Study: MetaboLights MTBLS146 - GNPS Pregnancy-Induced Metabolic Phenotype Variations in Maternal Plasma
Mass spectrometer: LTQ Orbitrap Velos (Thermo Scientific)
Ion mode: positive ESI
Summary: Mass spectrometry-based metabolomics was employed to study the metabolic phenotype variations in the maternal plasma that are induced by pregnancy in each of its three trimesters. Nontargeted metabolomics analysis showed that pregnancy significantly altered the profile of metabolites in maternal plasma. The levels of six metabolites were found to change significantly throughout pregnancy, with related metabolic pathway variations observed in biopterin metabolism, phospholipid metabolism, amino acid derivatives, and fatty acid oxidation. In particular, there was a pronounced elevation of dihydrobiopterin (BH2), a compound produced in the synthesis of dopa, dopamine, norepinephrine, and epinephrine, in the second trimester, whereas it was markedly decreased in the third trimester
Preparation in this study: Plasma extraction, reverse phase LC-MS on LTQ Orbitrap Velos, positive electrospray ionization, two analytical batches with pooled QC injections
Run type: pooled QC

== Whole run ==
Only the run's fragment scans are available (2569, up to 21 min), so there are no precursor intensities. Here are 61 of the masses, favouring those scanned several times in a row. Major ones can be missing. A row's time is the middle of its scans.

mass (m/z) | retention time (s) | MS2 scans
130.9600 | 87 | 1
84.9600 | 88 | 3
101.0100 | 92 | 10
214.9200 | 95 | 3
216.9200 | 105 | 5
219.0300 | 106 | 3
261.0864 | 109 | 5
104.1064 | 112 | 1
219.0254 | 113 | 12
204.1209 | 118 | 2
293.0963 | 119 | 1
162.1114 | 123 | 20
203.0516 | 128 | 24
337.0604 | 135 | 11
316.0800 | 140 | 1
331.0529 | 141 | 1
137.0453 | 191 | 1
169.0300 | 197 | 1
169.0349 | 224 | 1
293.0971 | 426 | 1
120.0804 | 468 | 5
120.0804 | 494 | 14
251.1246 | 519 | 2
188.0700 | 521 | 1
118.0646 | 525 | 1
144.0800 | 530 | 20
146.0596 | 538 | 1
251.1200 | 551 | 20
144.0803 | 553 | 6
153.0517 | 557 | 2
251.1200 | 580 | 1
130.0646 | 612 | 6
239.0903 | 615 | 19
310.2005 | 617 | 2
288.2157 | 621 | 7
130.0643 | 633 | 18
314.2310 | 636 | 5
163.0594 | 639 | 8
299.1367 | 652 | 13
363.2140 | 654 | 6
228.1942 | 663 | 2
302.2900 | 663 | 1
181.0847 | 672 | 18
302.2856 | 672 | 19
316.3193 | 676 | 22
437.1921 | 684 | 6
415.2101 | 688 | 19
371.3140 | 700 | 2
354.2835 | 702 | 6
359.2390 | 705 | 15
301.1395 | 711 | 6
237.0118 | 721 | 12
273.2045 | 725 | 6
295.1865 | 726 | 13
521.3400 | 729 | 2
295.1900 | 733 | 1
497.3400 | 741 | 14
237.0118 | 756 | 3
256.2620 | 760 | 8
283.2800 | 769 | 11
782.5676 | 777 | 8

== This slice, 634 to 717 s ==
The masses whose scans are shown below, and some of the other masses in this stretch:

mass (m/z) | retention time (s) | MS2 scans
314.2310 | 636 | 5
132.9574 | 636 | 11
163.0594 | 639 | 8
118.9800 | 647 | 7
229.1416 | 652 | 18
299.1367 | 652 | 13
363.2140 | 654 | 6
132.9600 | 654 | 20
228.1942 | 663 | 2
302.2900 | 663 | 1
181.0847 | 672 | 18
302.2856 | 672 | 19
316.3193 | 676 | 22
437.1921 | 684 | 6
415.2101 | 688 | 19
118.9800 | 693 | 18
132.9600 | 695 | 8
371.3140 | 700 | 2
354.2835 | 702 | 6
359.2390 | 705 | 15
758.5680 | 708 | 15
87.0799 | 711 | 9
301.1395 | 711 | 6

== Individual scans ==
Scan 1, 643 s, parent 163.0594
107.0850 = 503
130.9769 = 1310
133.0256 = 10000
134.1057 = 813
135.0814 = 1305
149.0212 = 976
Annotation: Tentative composition C6H11O5+. A better scan would help confirm this. Much of the strong signal is not assigned to this ion.

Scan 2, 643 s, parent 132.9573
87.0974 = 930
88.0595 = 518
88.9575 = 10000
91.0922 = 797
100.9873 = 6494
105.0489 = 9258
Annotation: Reads as inorganic or metal-containing ion. A better scan would help confirm this. (p = 0.62)

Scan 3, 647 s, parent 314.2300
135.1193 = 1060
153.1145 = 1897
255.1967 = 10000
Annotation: Tentative composition C17H32NO4+. A better scan would help confirm this. (p = 0.67)

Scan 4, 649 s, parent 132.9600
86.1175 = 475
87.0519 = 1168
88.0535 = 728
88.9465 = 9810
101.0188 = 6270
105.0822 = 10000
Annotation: Reads as inorganic or metal-containing ion. A better scan would help confirm this. (p = 0.78)

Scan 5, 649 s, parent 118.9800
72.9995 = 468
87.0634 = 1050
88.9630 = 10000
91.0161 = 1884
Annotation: Reads as inorganic or metal-containing ion. A better scan would help confirm this. (p = 0.78)

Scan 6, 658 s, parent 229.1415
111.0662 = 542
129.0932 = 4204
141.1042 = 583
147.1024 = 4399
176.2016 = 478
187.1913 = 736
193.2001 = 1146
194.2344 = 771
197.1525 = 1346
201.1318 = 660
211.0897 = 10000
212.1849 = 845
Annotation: Tentative composition C12H21O4+. A better scan would help confirm this. Much of the strong signal is not assigned to this ion.

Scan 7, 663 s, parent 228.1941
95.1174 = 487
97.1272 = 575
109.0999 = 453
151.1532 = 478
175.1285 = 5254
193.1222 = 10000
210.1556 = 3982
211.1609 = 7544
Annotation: Tentative composition C13H26NO2+. A better scan would help confirm this. Much of the strong signal is not assigned to this ion.

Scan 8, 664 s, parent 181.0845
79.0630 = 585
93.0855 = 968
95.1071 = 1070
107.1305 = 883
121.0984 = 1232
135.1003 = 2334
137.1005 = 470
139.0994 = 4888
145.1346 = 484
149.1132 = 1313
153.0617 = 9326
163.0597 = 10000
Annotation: Tentative composition C10H13O3+. A better scan would help confirm this. Much of the strong signal is not assigned to this ion.

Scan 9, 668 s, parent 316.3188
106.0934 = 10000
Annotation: Tentative composition C19H42NO2+. A better scan would help confirm this. Much of the strong signal is not assigned to this ion.

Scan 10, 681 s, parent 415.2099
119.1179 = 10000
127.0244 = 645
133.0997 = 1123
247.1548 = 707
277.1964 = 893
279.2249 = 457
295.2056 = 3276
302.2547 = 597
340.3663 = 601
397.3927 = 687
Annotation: Tentative composition C24H31O6+. A better scan would help confirm this. Much of the strong signal is not assigned to this ion.

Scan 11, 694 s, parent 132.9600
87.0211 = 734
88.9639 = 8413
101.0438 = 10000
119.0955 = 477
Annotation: Reads as inorganic or metal-containing ion. A better scan would help confirm this. (p = 0.78)

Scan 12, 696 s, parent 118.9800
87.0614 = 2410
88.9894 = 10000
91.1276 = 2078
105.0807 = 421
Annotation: Reads as inorganic or metal-containing ion. A better scan would help confirm this. (p = 0.78)

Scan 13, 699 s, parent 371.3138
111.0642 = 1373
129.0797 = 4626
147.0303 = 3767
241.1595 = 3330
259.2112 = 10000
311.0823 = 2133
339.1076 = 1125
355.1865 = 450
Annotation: Tentative composition C22H43O4+. A better scan would help confirm this. Much of the strong signal is not assigned to this ion.

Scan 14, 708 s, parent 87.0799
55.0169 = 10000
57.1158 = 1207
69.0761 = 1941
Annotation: Tentative composition C5H11O+. A better scan would help confirm this. Much of the strong signal is not assigned to this ion.

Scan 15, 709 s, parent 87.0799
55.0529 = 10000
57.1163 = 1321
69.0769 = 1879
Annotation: Neutral losses: CH4O to 55.0529. Tentative composition C5H11O+. (p = 0.62).
Structure candidates for C5H10O [M+H]+, most likely first:
- 2-methylbutanal, CCC(C)C=O: 0.32
- none of these: 0.68

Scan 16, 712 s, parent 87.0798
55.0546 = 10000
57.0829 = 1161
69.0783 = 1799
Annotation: Neutral losses: CH4O to 55.0546. C5H11O+; most likely C5H10O as [M+H]+. No structure assigned. (p = 0.91). Class: Organooxygen compounds. A better scan would help confirm this.
Structure candidates for C5H10O [M+H]+, most likely first:
- Pentanal, CCCCC=O: 0.06
- 2-Pentanone, CCCC(C)=O: 0.05
- Isovaleraldehyde, CC(C)CC=O: 0.04
- none of these: 0.85

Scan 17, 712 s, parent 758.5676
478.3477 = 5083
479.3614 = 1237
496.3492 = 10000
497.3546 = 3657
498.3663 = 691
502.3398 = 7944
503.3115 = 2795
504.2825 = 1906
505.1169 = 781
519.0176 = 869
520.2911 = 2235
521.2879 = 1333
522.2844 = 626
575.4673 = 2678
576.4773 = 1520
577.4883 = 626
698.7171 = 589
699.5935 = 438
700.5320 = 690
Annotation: Tentative composition C42H81NO8P+. A better scan would help confirm this.

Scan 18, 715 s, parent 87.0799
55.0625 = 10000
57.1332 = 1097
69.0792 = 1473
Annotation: Tentative composition C5H11O+. A better scan would help confirm this. Much of the strong signal is not assigned to this ion.

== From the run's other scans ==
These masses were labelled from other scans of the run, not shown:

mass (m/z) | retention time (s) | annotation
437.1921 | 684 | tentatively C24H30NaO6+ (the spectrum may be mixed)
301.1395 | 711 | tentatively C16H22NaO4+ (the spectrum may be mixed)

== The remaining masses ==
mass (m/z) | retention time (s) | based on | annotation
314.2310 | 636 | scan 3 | tentatively C17H32NO4+
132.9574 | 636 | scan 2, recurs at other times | probably an inorganic or metal-containing ion (perhaps background, or a peak's tail)
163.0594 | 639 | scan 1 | tentatively C6H11O5+ (the spectrum may be mixed)
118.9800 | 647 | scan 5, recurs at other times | probably an inorganic or metal-containing ion (perhaps background, or a peak's tail)
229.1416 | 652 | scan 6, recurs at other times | tentatively C12H21O4+ (the spectrum may be mixed) (perhaps background, or a peak's tail)
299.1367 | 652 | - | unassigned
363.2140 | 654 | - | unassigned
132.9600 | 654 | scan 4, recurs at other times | probably an inorganic or metal-containing ion (perhaps background, or a peak's tail)
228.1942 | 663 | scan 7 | tentatively C13H26NO2+ (the spectrum may be mixed)
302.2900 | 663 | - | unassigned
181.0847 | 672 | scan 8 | tentatively C10H13O3+ (the spectrum may be mixed)
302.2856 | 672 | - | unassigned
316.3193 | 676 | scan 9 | tentatively C19H42NO2+ (the spectrum may be mixed)
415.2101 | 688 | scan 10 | tentatively C24H31O6+ (the spectrum may be mixed)
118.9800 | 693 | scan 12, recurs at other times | probably an inorganic or metal-containing ion (perhaps background, or a peak's tail)
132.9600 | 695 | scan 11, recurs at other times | probably an inorganic or metal-containing ion (perhaps background, or a peak's tail)
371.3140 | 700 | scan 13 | tentatively C22H43O4+ (the spectrum may be mixed)
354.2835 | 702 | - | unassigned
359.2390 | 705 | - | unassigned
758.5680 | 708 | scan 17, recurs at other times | tentatively C42H81NO8P+ (perhaps background, or a peak's tail)
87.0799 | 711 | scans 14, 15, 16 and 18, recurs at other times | probably C5H10O [M+H]+ (perhaps background, or a peak's tail)